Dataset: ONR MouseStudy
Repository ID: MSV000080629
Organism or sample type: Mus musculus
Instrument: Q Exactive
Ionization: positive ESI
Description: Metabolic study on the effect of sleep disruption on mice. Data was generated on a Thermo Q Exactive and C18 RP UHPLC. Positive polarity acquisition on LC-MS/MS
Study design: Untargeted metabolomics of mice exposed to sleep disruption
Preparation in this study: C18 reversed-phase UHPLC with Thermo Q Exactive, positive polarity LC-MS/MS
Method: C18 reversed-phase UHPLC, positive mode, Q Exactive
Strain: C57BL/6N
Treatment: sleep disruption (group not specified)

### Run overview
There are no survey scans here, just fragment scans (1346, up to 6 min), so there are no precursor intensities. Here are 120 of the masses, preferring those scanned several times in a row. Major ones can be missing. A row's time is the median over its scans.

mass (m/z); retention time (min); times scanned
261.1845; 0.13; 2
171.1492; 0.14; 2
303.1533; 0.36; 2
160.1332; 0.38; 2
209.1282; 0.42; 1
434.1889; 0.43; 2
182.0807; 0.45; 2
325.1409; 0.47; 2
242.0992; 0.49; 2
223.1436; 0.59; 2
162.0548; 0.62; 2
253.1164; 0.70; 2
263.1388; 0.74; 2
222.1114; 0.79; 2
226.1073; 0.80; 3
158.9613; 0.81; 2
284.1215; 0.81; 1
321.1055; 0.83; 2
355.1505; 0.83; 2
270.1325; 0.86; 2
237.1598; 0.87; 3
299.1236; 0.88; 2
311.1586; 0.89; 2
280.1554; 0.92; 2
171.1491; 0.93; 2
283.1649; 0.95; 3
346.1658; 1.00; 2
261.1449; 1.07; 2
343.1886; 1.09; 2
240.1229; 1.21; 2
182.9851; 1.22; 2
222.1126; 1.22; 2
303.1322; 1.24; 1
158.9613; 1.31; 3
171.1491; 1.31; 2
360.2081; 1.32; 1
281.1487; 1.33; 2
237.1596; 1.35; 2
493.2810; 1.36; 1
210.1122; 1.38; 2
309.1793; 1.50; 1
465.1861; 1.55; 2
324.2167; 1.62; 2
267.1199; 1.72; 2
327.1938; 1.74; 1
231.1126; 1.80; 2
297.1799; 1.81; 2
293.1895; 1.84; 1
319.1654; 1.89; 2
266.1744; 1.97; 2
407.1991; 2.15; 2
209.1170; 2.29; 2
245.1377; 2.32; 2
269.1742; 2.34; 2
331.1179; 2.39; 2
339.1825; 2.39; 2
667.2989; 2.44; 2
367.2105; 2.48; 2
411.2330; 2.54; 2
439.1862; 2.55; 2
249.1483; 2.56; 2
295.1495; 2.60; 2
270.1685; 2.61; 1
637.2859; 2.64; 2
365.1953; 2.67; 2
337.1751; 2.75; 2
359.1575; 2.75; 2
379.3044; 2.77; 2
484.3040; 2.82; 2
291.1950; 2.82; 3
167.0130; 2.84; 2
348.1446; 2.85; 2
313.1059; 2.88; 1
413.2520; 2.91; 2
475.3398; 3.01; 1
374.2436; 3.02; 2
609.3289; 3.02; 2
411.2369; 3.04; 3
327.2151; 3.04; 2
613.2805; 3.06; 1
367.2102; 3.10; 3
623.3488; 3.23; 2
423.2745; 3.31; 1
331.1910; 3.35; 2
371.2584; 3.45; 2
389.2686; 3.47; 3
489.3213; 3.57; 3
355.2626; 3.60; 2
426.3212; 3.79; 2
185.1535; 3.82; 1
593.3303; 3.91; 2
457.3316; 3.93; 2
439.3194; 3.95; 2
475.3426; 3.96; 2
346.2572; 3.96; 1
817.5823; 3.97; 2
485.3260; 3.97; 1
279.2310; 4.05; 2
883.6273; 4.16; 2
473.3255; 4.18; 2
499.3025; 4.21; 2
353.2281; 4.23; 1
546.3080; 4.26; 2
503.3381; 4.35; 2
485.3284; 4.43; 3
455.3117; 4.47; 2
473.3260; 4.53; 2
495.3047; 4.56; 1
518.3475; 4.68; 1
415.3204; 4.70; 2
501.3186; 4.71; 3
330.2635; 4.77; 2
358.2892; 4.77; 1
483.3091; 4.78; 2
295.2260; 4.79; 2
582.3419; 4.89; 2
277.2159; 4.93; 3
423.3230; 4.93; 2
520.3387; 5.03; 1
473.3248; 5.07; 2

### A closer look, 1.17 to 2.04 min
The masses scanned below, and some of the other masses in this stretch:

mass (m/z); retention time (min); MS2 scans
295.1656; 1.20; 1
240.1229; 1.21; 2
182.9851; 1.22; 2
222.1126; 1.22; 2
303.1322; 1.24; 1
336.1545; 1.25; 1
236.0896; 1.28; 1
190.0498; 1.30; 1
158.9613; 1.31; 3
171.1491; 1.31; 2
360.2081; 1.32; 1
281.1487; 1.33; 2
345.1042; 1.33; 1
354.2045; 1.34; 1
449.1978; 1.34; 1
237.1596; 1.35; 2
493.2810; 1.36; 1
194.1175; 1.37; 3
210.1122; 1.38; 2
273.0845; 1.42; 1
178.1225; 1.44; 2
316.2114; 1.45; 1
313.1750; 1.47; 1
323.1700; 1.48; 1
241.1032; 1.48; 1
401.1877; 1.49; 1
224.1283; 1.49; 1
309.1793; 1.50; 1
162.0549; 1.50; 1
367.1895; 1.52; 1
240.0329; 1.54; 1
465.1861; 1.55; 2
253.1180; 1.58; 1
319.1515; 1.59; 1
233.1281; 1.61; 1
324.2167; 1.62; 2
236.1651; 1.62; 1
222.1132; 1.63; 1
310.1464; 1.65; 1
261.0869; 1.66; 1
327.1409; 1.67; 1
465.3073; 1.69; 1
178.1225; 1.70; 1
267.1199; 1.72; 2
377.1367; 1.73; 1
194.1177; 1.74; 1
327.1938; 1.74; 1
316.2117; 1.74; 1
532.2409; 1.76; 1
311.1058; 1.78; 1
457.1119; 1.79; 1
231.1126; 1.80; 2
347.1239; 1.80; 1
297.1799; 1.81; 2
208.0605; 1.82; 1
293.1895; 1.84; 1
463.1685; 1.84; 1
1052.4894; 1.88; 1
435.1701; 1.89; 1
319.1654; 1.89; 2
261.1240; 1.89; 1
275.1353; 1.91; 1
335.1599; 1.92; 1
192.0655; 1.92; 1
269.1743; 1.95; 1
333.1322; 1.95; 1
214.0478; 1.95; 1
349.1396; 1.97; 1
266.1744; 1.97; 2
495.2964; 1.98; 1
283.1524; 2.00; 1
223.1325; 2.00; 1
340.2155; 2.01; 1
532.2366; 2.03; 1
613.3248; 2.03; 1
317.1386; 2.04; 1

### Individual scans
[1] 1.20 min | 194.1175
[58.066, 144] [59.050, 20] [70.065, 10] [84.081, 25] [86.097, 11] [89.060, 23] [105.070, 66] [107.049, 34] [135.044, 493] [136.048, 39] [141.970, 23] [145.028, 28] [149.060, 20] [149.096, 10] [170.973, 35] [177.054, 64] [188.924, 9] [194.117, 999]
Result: Composition C11H16NO2+; not identified further. (p = 1.00).
Assigned peaks:
  194.117 = precursor
  149.060 = C9H9O2+ (loss of C2H7N)
  135.044 = C8H7O2+ (loss of C3H9N)
  107.049 = C7H7O+ (loss of C4H9NO)
  105.070 = C8H9+ (loss of C3H7NO2)
  84.081 = C5H10N+ (loss of C6H6O2)
  59.050 = C3H7O+ (loss of C8H9NO)
  58.066 = C3H8N+ (loss of C8H8O2)
Structure candidates for C11H16NO2 [M]+, most likely first:
  (4-carboxyphenyl)methyl-trimethylazanium, C[N+](C)(C)Cc1ccc(C(=O)O)cc1: 0.15
  not listed: 0.85

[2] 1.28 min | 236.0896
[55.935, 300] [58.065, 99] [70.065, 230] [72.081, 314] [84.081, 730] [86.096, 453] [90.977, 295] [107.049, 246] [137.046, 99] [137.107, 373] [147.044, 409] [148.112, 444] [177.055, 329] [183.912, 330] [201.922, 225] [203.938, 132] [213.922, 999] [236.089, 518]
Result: C10H15NNaO4+; most likely C10H15NO4 as [M+Na]+. No structure assigned. Another ion of the same compound would help confirm this. (p = 0.83).
Assigned peaks:
  236.089 = precursor
  177.055 = C10H9O3+
  147.044 = C9H7O2+
  107.049 = C7H7O+ (loss of C3H8NNaO3)
  86.096 = C5H12N+ (loss of C5H3NaO4)
  84.081 = C5H10N+ (loss of C5H5NaO4)
  72.081 = C4H10N+ (loss of C6H5NaO4)
  70.065 = C4H8N+ (loss of C6H7NaO4)
  58.065 = C3H8N+ (loss of C7H7NaO4)

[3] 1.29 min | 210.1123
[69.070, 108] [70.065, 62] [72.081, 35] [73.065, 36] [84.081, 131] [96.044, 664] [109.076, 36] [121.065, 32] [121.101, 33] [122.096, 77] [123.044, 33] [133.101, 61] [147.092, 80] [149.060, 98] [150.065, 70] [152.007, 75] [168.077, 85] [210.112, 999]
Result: Composition C11H16NO3+; not identified further. (p = 0.99).
Assigned peaks:
  210.112 = precursor
  149.060 = C9H9O2+ (loss of C2H7NO)
  123.044 = C7H7O2+ (loss of C4H9NO)
  122.096 = C8H12N+ (loss of C3H4O3)
  121.065 = C8H9O+ (loss of C3H7NO2)
  96.044 = C5H6NO+ (loss of C6H10O2)
  84.081 = C5H10N+ (loss of C6H6O3)
  73.065 = C4H9O+ (loss of C7H7NO2)
  72.081 = C4H10N+ (loss of C7H6O3)
  70.065 = C4H8N+ (loss of C7H8O3)
  69.070 = C5H9+ (loss of C6H7NO3)

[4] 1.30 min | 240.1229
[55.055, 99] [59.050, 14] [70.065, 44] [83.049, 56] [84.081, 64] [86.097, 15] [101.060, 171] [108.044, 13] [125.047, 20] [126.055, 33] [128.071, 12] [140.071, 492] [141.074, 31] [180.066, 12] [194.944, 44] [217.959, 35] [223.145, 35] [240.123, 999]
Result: Composition C12H18NO4+; not identified further. (p = 0.99).
Assigned peaks:
  240.123 = precursor
  140.071 = C7H10NO2+ (loss of C5H8O2)
  126.055 = C6H8NO2+ (loss of C6H10O2)
  101.060 = C5H9O2+ (loss of C7H9NO2)
  84.081 = C5H10N+ (loss of C7H8O4)
  83.049 = C5H7O+ (loss of C7H11NO3)
  70.065 = C4H8N+ (loss of C8H10O4)
  55.055 = C4H7+ (loss of C8H11NO4)
Structure candidates for C12H17NO4 [M+H]+, most likely first:
  CCc1c(O)c(=O)ccn1CCCCC(=O)O (in silico): 0.17
  not listed: 0.83

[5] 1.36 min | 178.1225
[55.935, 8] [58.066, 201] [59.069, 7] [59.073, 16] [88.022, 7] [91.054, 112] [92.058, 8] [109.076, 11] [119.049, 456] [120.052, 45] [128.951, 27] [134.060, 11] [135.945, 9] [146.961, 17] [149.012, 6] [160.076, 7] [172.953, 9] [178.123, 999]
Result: Composition C11H16NO+; not identified further. (p = 1.00). Class: Benzene and substituted derivatives.
Assigned peaks:
  178.123 = precursor
  119.049 = C8H7O+ (loss of C3H9N)
  91.054 = C7H7+ (loss of C4H9NO)
  58.066 = C3H8N+ (loss of C8H8O)
Structure candidates for C11H16NO [M]+, most likely first:
  (3-formylphenyl)methyl-trimethylazanium, C[N+](C)(C)Cc1cccc(C=O)c1: 0.34
  (2-formylphenyl)methyl-trimethylazanium, C[N+](C)(C)Cc1ccccc1C=O: 0.27
  trimethyl(phenacyl)azanium, C[N+](C)(C)CC(=O)c1ccccc1: 0.16
  (4-formylphenyl)methyl-trimethylazanium, C[N+](C)(C)Cc1ccc(C=O)cc1: 0.04
  not listed: 0.19

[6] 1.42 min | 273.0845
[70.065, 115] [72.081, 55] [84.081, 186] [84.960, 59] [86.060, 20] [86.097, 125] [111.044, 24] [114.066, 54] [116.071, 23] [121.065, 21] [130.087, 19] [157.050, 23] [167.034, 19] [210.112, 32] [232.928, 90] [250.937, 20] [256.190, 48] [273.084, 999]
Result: Composition C12H14N2NaO4+; not identified further. Another ion of the same compound would help confirm this. (p = 0.94).
Assigned peaks:
  273.084 = precursor
  167.034 = C8H7O4+ (loss of C4H7N2Na)
  157.050 = C7H9O4+ (loss of C5H5N2Na)
  130.087 = C6H12NO2+ (loss of C6H2NNaO2)
  121.065 = C8H9O+ (loss of C4H5N2NaO3)
  116.071 = C5H10NO2+ (loss of C7H4NNaO2)
  111.044 = C6H7O2+ (loss of C6H7N2NaO2)
  86.060 = C4H8NO+ (loss of C8H6NNaO3)
  84.081 = C5H10N+ (loss of C7H4NNaO4)
  72.081 = C4H10N+
  70.065 = C4H8N+

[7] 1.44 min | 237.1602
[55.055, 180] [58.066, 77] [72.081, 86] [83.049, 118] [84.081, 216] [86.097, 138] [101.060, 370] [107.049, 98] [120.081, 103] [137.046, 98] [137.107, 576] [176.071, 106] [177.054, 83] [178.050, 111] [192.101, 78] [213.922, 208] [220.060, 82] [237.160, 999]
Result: Ion formula probably C13H21N2O2+. (p = 0.85).
Assigned peaks:
  237.160 = precursor
  192.101 = C11H14NO2+ (loss of C2H7N)
  137.107 = C8H13N2+ (loss of C5H8O2)
  120.081 = C8H10N+ (loss of C5H11NO2)
  107.049 = C7H7O+ (loss of C6H14N2O)
  101.060 = C5H9O2+ (loss of C8H12N2)
  86.097 = C5H12N+ (loss of C8H9NO2)
  84.081 = C5H10N+ (loss of C8H11NO2)
  83.049 = C5H7O+ (loss of C8H14N2O)
  72.081 = C4H10N+ (loss of C9H11NO2)
  58.066 = C3H8N+ (loss of C10H13NO2)
  55.055 = C4H7+ (loss of C9H14N2O2)

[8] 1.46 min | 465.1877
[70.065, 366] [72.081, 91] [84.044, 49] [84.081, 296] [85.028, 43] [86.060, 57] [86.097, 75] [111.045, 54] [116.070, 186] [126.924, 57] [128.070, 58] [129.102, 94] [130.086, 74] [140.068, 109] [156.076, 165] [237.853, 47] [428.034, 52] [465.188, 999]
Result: Ranked ion formulas (unconfirmed): C23H25N6O5+, score 0.09. Low-mass fragments fit 156.076 C6H10N3O2+, 116.070 C5H10NO2+, 111.045 C6H7O2+, 86.097 C5H12N+, 86.060 C4H8NO+, 85.028 C4H5O2+, 84.081 C5H10N+, 84.044 C4H6NO+, 72.081 C4H10N+, 70.065 C4H8N+. Commonly read as 86.097 (leucine or isoleucine immonium), 84.081 (lysine or pipecolate immonium), 70.065 (proline immonium), though other structures fit.

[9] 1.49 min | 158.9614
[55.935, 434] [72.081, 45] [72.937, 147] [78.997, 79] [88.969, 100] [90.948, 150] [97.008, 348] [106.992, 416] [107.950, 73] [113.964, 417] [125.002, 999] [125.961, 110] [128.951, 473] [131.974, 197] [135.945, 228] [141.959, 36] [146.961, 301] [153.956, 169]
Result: Reads as salt cluster ion. (p = 0.80)

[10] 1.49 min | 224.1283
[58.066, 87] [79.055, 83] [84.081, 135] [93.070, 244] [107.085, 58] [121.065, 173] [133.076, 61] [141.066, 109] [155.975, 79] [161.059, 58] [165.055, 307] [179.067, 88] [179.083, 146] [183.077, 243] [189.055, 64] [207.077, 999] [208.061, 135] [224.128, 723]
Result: Ion formula probably C12H18NO3+.

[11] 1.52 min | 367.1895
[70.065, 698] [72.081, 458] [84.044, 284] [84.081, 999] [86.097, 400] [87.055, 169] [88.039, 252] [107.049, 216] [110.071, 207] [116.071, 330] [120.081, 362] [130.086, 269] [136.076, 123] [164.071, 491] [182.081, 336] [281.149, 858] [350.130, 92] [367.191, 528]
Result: Ranked ion formulas (unconfirmed): C15H31N2O6S+, score 0.23. Low-mass fragments fit 120.081 C8H10N+, 116.071 C5H10NO2+, 88.039 C3H6NO2+, 87.055 C3H7N2O+, 86.097 C5H12N+, 84.081 C5H10N+, 84.044 C4H6NO+, 72.081 C4H10N+, 70.065 C4H8N+. Commonly read as 120.081 (phenylalanine immonium), 86.097 (leucine or isoleucine immonium), 84.081 (lysine or pipecolate immonium), though other structures fit.

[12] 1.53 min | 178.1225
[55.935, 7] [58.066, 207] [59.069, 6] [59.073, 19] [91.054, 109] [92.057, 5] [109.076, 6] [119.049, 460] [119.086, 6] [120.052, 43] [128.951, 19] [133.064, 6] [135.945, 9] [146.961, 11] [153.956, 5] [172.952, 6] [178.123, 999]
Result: Composition C11H16NO+; not identified further. (p = 1.00).
Assigned peaks:
  178.123 = precursor
  119.049 = C8H7O+ (loss of C3H9N)
  91.054 = C7H7+ (loss of C4H9NO)
  58.066 = C3H8N+ (loss of C8H8O)
Structure candidates for C11H16NO [M]+, most likely first:
  (3-formylphenyl)methyl-trimethylazanium, C[N+](C)(C)Cc1cccc(C=O)c1: 0.34
  (2-formylphenyl)methyl-trimethylazanium, C[N+](C)(C)Cc1ccccc1C=O: 0.27
  trimethyl(phenacyl)azanium, C[N+](C)(C)CC(=O)c1ccccc1: 0.16
  (4-formylphenyl)methyl-trimethylazanium, C[N+](C)(C)Cc1ccc(C=O)cc1: 0.04
  not listed: 0.19

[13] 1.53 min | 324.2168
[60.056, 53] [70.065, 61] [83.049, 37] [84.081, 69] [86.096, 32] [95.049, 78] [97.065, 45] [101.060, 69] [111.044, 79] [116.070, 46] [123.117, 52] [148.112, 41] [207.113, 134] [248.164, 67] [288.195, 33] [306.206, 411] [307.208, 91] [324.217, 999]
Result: C18H30NO4+; most likely C18H29NO4 as [M+H]+. No structure assigned. (p = 0.74).
Assigned peaks:
  324.217 = precursor
  306.206 = C18H28NO3+ (loss of H2O)
  288.195 = C18H26NO2+ (loss of 2 H2O)
  248.164 = C15H22NO2+ (loss of C3H8O2)
  148.112 = C10H14N+ (loss of C8H16O4)
  123.117 = C9H15+
  116.070 = C5H10NO2+
  111.044 = C6H7O2+
  101.060 = C5H9O2+
  97.065 = C6H9O+
  95.049 = C6H7O+
  86.096 = C5H12N+
  84.081 = C5H10N+
  83.049 = C5H7O+
  70.065 = C4H8N+

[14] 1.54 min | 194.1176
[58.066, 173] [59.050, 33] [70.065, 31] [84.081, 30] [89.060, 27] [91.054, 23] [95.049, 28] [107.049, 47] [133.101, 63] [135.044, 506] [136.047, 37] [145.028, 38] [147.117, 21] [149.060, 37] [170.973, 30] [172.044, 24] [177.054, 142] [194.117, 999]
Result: Composition C11H16NO2+; not identified further. (p = 1.00).
Assigned peaks:
  194.117 = precursor
  149.060 = C9H9O2+ (loss of C2H7N)
  135.044 = C8H7O2+ (loss of C3H9N)
  107.049 = C7H7O+ (loss of C4H9NO)
  95.049 = C6H7O+ (loss of C5H9NO)
  91.054 = C7H7+ (loss of C4H9NO2)
  84.081 = C5H10N+ (loss of C6H6O2)
  70.065 = C4H8N+ (loss of C7H8O2)
  59.050 = C3H7O+ (loss of C8H9NO)
  58.066 = C3H8N+ (loss of C8H8O2)
Structure candidates for C11H16NO2 [M]+, most likely first:
  (4-carboxyphenyl)methyl-trimethylazanium, C[N+](C)(C)Cc1ccc(C(=O)O)cc1: 0.15
  not listed: 0.85

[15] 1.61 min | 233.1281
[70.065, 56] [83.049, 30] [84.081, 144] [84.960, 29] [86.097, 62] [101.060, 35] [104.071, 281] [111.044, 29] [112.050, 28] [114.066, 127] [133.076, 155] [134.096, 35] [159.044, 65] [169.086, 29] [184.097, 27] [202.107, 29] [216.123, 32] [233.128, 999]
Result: C13H17N2O2+; most likely C13H16N2O2 as [M+H]+. No structure assigned. (p = 0.78).
Assigned peaks:
  233.128 = precursor
  159.044 = C10H7O2+ (loss of C3H10N2)
  134.096 = C9H12N+ (loss of C4H5NO2)
  133.076 = C8H9N2+ (loss of C5H8O2)
  111.044 = C6H7O2+ (loss of C7H10N2)
  104.071 = C4H10NO2+ (loss of C9H7N)
  101.060 = C5H9O2+ (loss of C8H8N2)
  86.097 = C5H12N+ (loss of C8H5NO2)
  84.081 = C5H10N+ (loss of C8H7NO2)
  83.049 = C5H7O+ (loss of C8H10N2O)
  70.065 = C4H8N+ (loss of C9H9NO2)

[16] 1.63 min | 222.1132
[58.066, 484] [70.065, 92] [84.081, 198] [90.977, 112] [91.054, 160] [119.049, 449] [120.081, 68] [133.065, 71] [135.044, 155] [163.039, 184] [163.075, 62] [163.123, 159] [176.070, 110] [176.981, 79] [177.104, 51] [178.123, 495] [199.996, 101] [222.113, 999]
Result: Ion formula probably C12H16NO3+. (p = 0.74).
Assigned peaks:
  222.113 = precursor
  178.123 = C11H16NO+ (loss of CO2)
  176.070 = C10H10NO2+ (loss of C2H6O)
  163.075 = C10H11O2+ (loss of C2H5NO)
  163.039 = C9H7O3+ (loss of C3H9N)
  135.044 = C8H7O2+ (loss of C4H9NO)
  133.065 = C9H9O+ (loss of C3H7NO2)
  120.081 = C8H10N+ (loss of C4H6O3)
  119.049 = C8H7O+ (loss of C4H9NO2)
  91.054 = C7H7+ (loss of C5H9NO3)
  84.081 = C5H10N+ (loss of C7H6O3)
  70.065 = C4H8N+ (loss of C8H8O3)
  58.066 = C3H8N+ (loss of C9H8O3)

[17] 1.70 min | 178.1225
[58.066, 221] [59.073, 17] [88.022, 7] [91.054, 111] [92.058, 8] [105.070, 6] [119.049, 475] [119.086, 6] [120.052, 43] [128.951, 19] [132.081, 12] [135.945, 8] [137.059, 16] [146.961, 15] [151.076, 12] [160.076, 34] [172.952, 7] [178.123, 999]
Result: Composition C11H16NO+; not identified further. (p = 1.00). Class: Benzene and substituted derivatives.
Assigned peaks:
  178.123 = precursor
  119.049 = C8H7O+ (loss of C3H9N)
  91.054 = C7H7+ (loss of C4H9NO)
  58.066 = C3H8N+ (loss of C8H8O)
Structure candidates for C11H16NO [M]+, most likely first:
  (3-formylphenyl)methyl-trimethylazanium, C[N+](C)(C)Cc1cccc(C=O)c1: 0.34
  (2-formylphenyl)methyl-trimethylazanium, C[N+](C)(C)Cc1ccccc1C=O: 0.27
  trimethyl(phenacyl)azanium, C[N+](C)(C)CC(=O)c1ccccc1: 0.16
  (4-formylphenyl)methyl-trimethylazanium, C[N+](C)(C)Cc1ccc(C=O)cc1: 0.04
  not listed: 0.19

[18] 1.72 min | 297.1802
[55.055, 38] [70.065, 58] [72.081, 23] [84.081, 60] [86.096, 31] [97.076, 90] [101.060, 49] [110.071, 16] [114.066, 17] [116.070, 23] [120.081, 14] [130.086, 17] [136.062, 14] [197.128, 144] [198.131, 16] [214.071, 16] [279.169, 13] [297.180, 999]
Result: Ion formula probably C15H25N2O4+. This scan alone may not settle the call. (p = 0.79).
Assigned peaks:
  297.180 = precursor
  279.169 = C15H23N2O3+ (loss of H2O)
  197.128 = C10H17N2O2+ (loss of C5H8O2)
  130.086 = C6H12NO2+ (loss of C9H13NO2)
  120.081 = C8H10N+ (loss of C7H15NO4)
  116.070 = C5H10NO2+ (loss of C10H15NO2)
  101.060 = C5H9O2+ (loss of C10H16N2O2)
  97.076 = C5H9N2+
  86.096 = C5H12N+
  84.081 = C5H10N+
  72.081 = C4H10N+
  70.065 = C4H8N+
  55.055 = C4H7+

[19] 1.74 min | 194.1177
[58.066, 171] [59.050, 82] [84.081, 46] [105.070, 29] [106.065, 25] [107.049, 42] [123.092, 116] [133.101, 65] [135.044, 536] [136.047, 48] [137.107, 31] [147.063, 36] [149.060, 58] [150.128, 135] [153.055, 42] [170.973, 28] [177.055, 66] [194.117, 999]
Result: C11H16NO2+; most likely C11H15NO2 as [M+H]+. No structure assigned. (p = 0.80).
Assigned peaks:
  194.117 = precursor
  150.128 = C10H16N+ (loss of CO2)
  149.060 = C9H9O2+ (loss of C2H7N)
  135.044 = C8H7O2+ (loss of C3H9N)
  107.049 = C7H7O+ (loss of C4H9NO)
  106.065 = C7H8N+ (loss of C4H8O2)
  105.070 = C8H9+ (loss of C3H7NO2)
  84.081 = C5H10N+ (loss of C6H6O2)
  59.050 = C3H7O+ (loss of C8H9NO)
  58.066 = C3H8N+ (loss of C8H8O2)
Structure candidates for C11H15NO2 [M+H]+, most likely first:
  Butyl 4-aminobenzoate, CCCCOC(=O)c1ccc(N)cc1: 0.06
  CNC(C)Cc1cccc(C(=O)O)c1 (in silico): 0.04
  1,3-Benzodioxolylbutanamine, CCC(N)Cc1ccc2c(c1)OCO2: 0.03
  not listed: 0.87

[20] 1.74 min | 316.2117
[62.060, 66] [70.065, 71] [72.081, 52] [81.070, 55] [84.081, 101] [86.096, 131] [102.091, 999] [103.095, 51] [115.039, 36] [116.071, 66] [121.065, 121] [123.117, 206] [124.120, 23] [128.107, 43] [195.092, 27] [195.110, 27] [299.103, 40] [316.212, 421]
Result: C16H30NO5+; most likely C16H29NO5 as [M+H]+. No structure assigned. (p = 0.95). Class: Fatty Acyls.
Assigned peaks:
  316.212 = precursor
  128.107 = C7H14NO+ (loss of C9H16O4)
  123.117 = C9H15+ (loss of C7H15NO5)
  121.065 = C8H9O+
  116.071 = C5H10NO2+
  102.091 = C5H12NO+
  86.096 = C5H12N+
  84.081 = C5H10N+
  81.070 = C6H9+
  72.081 = C4H10N+
  70.065 = C4H8N+
  62.060 = C2H8NO+
Structure candidates for C16H29NO5 [M+H]+, most likely first:
  COC(=O)CCC(=O)OCCN1C(C)(C)CC(O)CC1(C)C: 0.10
  CC1(C)CC(OC(=O)CCCC(=O)O)CC(C)(C)N1CCO (in silico): 0.04
  COC(=O)CCC(=O)OC1CC(C)(C)N(CCO)C(C)(C)C1 (in silico): 0.04
  not listed: 0.82

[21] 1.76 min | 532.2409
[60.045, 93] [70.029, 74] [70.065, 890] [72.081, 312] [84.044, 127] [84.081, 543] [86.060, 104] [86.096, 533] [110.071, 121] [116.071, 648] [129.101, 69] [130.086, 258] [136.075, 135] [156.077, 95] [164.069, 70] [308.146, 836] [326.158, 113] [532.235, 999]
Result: Low-mass fragments fit 116.071 C5H10NO2+, 110.071 C5H8N3+, 86.096 C5H12N+, 86.060 C4H8NO+, 84.081 C5H10N+, 84.044 C4H6NO+, 72.081 C4H10N+, 70.065 C4H8N+, 70.029 C3H4NO+, 60.045 C2H6NO+. Commonly read as 86.096 (leucine or isoleucine immonium), 84.081 (lysine or pipecolate immonium), 70.065 (proline immonium), though other structures fit.

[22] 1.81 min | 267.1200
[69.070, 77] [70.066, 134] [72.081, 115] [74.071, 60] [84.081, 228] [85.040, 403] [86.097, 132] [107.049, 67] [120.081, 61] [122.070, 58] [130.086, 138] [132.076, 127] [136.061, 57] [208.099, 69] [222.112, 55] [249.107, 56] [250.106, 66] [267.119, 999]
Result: Ranked ion formulas (unconfirmed): C10H15N6O3+, score 0.70. If right, neutral C10H14N6O3, [M+H]+. If C10H15N6O3+: fragments: 136.061 C5H6N5+, 132.076 C4H10N3O2+, 130.086 C6H12NO2+, 122.070 C6H8N3+, 86.097 C5H12N+, 85.040 C3H5N2O+, 84.081 C5H10N+, 72.081 C4H10N+, 70.066 C4H8N+, 69.070 C5H9+.

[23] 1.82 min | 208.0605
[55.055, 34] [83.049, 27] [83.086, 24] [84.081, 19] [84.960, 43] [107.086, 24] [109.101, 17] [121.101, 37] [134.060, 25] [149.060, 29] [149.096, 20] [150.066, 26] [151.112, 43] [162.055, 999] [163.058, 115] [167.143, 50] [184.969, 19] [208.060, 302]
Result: C10H10NO4+; most likely C10H9NO4 as [M+H]+. No structure assigned. (p = 0.89).
Assigned peaks:
  208.060 = precursor
  162.055 = C9H8NO2+ (loss of CH2O2)

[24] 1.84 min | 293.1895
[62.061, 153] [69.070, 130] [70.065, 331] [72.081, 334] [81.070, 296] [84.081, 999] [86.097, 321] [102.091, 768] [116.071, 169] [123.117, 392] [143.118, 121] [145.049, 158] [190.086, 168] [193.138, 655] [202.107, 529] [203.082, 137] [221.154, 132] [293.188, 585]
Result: Low-mass fragments fit 143.118 C7H15N2O+, 123.117 C9H15+, 116.071 C5H10NO2+, 86.097 C5H12N+, 84.081 C5H10N+, 81.070 C6H9+, 72.081 C4H10N+, 70.065 C4H8N+, 69.070 C5H9+, 62.061 C2H8NO+. Commonly read as 86.097 (leucine or isoleucine immonium), 84.081 (lysine or pipecolate immonium), 70.065 (proline immonium), though other structures fit.

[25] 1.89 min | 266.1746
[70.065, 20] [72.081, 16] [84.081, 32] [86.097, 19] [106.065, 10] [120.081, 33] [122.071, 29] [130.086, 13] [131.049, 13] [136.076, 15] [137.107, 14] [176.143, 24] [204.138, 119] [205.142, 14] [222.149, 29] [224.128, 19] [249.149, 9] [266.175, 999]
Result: Composition C15H24NO3+; not identified further. (p = 0.99).
Assigned peaks:
  266.175 = precursor
  249.149 = C15H21O3+ (loss of NH3)
  224.128 = C12H18NO3+ (loss of C3H6)
  222.149 = C13H20NO2+ (loss of C2H4O)
  204.138 = C13H18NO+ (loss of C2H6O2)
  176.143 = C12H18N+ (loss of C3H6O3)
  136.076 = C8H10NO+ (loss of C7H14O2)
  131.049 = C9H7O+
  130.086 = C6H12NO2+ (loss of C9H12O)
  120.081 = C8H10N+ (loss of C7H14O3)
  106.065 = C7H8N+ (loss of C8H16O3)
  86.097 = C5H12N+ (loss of C10H12O3)
  84.081 = C5H10N+ (loss of C10H14O3)
  72.081 = C4H10N+ (loss of C11H14O3)
  70.065 = C4H8N+ (loss of C11H16O3)

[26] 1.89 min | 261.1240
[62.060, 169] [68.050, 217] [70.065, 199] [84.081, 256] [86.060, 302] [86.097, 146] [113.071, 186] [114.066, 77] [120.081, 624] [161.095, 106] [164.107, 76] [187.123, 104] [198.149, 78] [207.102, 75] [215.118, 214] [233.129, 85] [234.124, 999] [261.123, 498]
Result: C14H17N2O3+; most likely C14H16N2O3 as [M+H]+. No structure assigned. (p = 0.96). Class: Carboxylic acids and derivatives.
Assigned peaks:
  261.123 = precursor
  233.129 = C13H17N2O2+ (loss of CO)
  215.118 = C13H15N2O+ (loss of CH2O2)
  207.102 = C12H15O3+ (loss of C2H2N2)
  187.123 = C12H15N2+ (loss of C2H2O3)
  164.107 = C10H14NO+ (loss of C4H3NO2)
  161.095 = C11H13O+ (loss of C3H4N2O2)
  120.081 = C8H10N+ (loss of C6H7NO3)
  113.071 = C5H9N2O+ (loss of C9H8O2)
  86.097 = C5H12N+ (loss of C9H5NO3)
  86.060 = C4H8NO+ (loss of C10H9NO2)
  84.081 = C5H10N+ (loss of C9H7NO3)
  70.065 = C4H8N+ (loss of C10H9NO3)
  68.050 = C4H6N+ (loss of C10H11NO3)
  62.060 = C2H8NO+ (loss of C12H9NO2)
Structure candidates for C14H16N2O3 [M+H]+, most likely first:
  cyclo(Phe-4-Hyp), O=C1C(Cc2ccccc2)N=C(O)C2CC(O)CN12: 0.13
  cyclo(-L-Phe-D-6-Hyp), O=C1C(Cc2ccccc2)N=C(O)C2(O)CCCN12: 0.13
  3S-hydroxylcyclo(S-Pro-S-Phe), O=C1NC(Cc2ccccc2)C(=O)N2C(O)CCC12: 0.05
  not listed: 0.69

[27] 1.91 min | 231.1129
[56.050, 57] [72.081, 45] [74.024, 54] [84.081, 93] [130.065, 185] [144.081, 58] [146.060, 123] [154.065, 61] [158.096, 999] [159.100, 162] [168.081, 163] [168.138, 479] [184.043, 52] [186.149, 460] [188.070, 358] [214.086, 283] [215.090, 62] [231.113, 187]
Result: [M+H]+ of C13H14N2O2, probably Tetrahydroharman-3-carboxylic acid, CC1NC(C(=O)O)Cc2c1[nH]c1ccccc21. (p = 0.71). Class: Harmala alkaloids.
Assigned peaks:
  231.113 = precursor
  214.086 = C13H12NO2+ (loss of NH3)
  188.070 = C11H10NO2+ (loss of C2H5N)
  168.081 = C12H10N+ (loss of CH5NO2)
  158.096 = C11H12N+ (loss of C2H3NO2)
  154.065 = C11H8N+ (loss of C2H7NO2)
  146.060 = C9H8NO+ (loss of C4H7NO)
  144.081 = C10H10N+ (loss of C3H5NO2)
  130.065 = C9H8N+ indolylmethyl (quinolinium)
  84.081 = C5H10N+ (loss of C8H5NO2)
  74.024 = C2H4NO2+ (loss of C11H11N)
  72.081 = C4H10N+ (loss of C9H5NO2)
  56.050 = C3H6N+ (loss of C10H9NO2)
Structure candidates for C13H14N2O2 [M+H]+, most likely first:
  Tetrahydroharman-3-carboxylic acid, CC1NC(C(=O)O)Cc2c1[nH]c1ccccc21: 0.71
  not listed: 0.29

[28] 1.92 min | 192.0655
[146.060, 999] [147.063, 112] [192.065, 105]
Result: Tentatively 5-hydroxyindole-3-acetic acid, O=C(O)Cc1c[nH]c2ccc(O)cc12 (C10H9NO3, [M+H]+). (p = 0.52).
Assigned peaks:
  192.065 = precursor
  146.060 = C9H8NO+ (loss of CH2O2)
Structure candidates for C10H9NO3 [M+H]+, most likely first:
  5-hydroxyindole-3-acetic acid, O=C(O)Cc1c[nH]c2ccc(O)cc12: 0.52
  (2-oxo-2,3-dihydro-1H-indol-3-yl)acetic acid, O=C(O)CC1C(O)=Nc2ccccc21: 0.04
  not listed: 0.44

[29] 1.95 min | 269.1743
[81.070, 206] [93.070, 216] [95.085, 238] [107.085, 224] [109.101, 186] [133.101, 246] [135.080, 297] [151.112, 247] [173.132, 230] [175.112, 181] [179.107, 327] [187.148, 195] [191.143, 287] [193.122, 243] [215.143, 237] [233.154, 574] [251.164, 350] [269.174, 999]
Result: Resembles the [M+H-H2O]+ spectrum of Dihydroartemisinin (CC1CCC2C(C)C(O)OC3OC4(C)CCC1C32OO4, m/z 267.1591); the precursor differs by +H2. Ion formula C15H25O4+. The link is tentative.
Assigned peaks:
  269.174 = precursor
  251.164 = C15H23O3+ (loss of H2O)
  233.154 = C15H21O2+ (loss of 2 H2O)
  215.143 = C15H19O+ (loss of 3 H2O)
  193.122 = C12H17O2+ (loss of C3H8O2)
  191.143 = C13H19O+ (loss of C2H6O3)
  187.148 = C14H19+
  175.112 = C12H15O+
  173.132 = C13H17+
  151.112 = C10H15O+ (loss of C5H10O3)
  135.080 = C9H11O+ (loss of C6H14O3)
  109.101 = C8H13+ (loss of C7H12O4)
  107.085 = C8H11+ (loss of C7H14O4)
  95.085 = C7H11+ (loss of C8H14O4)
  93.070 = C7H9+ (loss of C8H16O4)
  81.070 = C6H9+ (loss of C9H16O4)

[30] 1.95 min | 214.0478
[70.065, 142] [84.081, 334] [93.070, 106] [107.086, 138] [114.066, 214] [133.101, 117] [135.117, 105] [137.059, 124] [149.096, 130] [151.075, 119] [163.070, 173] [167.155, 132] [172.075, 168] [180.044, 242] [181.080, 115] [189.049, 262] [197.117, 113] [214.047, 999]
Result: Elutes with scan 28, and together they fit one molecule, C10H9NO3, as [M+H]+ there and [M+Na]+ here. The ion is then C10H9NNaO3+.

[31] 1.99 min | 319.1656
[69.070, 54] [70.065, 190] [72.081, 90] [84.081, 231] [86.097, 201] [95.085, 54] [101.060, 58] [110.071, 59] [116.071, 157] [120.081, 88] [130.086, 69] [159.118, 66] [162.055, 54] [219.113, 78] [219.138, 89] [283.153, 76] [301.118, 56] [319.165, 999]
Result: Ion formula probably C17H23N2O4+. This scan alone may not settle the call. (p = 0.60).
Assigned peaks:
  319.165 = precursor
  219.138 = C14H19O2+ (loss of C3H4N2O2)
  219.113 = C12H15N2O2+ (loss of C5H8O2)
  162.055 = C9H8NO2+ (loss of C8H15NO2)
  159.118 = C12H15+ (loss of C5H8N2O4)
  130.086 = C6H12NO2+ (loss of C11H11NO2)
  120.081 = C8H10N+ (loss of C9H13NO4)
  116.071 = C5H10NO2+
  101.060 = C5H9O2+
  95.085 = C7H11+
  86.097 = C5H12N+
  84.081 = C5H10N+
  72.081 = C4H10N+
  70.065 = C4H8N+
  69.070 = C5H9+

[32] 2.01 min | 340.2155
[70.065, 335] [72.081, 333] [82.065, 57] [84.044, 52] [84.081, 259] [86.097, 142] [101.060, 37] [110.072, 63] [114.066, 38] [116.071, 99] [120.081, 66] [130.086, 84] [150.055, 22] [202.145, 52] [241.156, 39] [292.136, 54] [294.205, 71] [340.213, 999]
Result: Low-mass fragments fit 120.081 C8H10N+, 116.071 C5H10NO2+, 101.060 C5H9O2+, 86.097 C5H12N+, 84.081 C5H10N+, 84.044 C4H6NO+, 82.065 C5H8N+, 72.081 C4H10N+, 70.065 C4H8N+. Commonly read as 120.081 (phenylalanine immonium), 86.097 (leucine or isoleucine immonium), 84.081 (lysine or pipecolate immonium), though other structures fit.

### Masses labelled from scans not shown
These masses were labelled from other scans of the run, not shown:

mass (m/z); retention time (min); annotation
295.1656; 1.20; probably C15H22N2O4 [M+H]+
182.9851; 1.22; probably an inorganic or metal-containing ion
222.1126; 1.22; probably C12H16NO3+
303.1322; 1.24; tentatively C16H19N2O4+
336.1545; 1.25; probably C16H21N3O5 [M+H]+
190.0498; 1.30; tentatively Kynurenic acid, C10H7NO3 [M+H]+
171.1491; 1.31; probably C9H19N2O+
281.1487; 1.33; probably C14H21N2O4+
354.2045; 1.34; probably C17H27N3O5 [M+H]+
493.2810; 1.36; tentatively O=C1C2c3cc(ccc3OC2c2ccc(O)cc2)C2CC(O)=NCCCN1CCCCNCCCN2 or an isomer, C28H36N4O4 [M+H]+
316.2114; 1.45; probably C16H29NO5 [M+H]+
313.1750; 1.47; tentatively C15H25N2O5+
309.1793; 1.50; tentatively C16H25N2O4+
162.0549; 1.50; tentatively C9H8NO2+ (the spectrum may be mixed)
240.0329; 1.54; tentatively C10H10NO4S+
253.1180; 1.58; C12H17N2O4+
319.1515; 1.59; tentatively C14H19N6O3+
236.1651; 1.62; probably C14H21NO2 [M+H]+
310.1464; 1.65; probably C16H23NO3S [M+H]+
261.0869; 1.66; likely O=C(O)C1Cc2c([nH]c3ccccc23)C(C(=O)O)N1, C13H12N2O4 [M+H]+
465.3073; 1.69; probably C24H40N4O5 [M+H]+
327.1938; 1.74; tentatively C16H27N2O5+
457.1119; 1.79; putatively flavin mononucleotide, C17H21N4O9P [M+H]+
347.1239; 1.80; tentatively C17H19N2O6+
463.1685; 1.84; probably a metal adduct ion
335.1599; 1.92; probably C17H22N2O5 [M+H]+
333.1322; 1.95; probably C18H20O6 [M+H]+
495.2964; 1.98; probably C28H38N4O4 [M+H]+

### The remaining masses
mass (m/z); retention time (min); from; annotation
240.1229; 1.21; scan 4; C12H18NO4+
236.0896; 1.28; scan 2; probably C10H15NO4 [M+Na]+
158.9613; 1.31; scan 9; probably a salt cluster ion
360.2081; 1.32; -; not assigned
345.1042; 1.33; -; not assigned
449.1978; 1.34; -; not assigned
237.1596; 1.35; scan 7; tentatively C13H21N2O2+
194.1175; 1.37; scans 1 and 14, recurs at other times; C11H16NO2+ (perhaps background, or a peak's tail)
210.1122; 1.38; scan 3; C11H16NO3+
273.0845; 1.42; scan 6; probably C12H14N2NaO4+
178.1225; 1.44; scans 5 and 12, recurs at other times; C11H16NO+ (perhaps background, or a peak's tail)
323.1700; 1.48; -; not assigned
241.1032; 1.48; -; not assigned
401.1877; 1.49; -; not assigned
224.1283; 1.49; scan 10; tentatively C12H18NO3+
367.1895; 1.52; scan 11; not assigned
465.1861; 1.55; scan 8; not assigned
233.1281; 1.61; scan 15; probably C13H16N2O2 [M+H]+
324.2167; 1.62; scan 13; probably C18H29NO4 [M+H]+
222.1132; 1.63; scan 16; tentatively C12H16NO3+
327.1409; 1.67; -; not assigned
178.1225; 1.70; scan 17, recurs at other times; C11H16NO+ (perhaps background, or a peak's tail)
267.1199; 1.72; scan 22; not assigned
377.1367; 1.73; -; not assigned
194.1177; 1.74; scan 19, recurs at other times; probably C11H15NO2 [M+H]+ (perhaps background, or a peak's tail)
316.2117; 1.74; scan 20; probably C16H29NO5 [M+H]+
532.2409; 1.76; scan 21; not assigned
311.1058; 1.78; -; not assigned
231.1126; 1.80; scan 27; likely Tetrahydroharman-3-carboxylic acid, C13H14N2O2 [M+H]+
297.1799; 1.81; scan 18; tentatively C15H25N2O4+
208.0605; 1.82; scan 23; probably C10H9NO4 [M+H]+
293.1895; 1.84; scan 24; not assigned
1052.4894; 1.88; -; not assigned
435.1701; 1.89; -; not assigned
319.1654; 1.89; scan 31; tentatively C17H23N2O4+
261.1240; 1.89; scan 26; probably C14H16N2O3 [M+H]+
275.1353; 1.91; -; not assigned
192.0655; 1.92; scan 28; tentatively 5-hydroxyindole-3-acetic acid, C10H9NO3 [M+H]+
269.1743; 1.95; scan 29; C15H25O4+
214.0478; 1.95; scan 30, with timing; probably [M+Na]+ of the molecule that gives 192.0655 (tentatively 5-hydroxyindole-3-acetic acid)
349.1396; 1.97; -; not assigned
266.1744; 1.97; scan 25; C15H24NO3+
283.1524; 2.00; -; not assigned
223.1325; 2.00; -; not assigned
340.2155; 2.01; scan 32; not assigned
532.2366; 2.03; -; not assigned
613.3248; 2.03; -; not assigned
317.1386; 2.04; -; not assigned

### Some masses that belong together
- At 1.92 min, 2 masses probably come from one molecule, tentatively 5-hydroxyindole-3-acetic acid (C10H9NO3): 192.0655 [M+H]+ and 214.0478 [M+Na]+.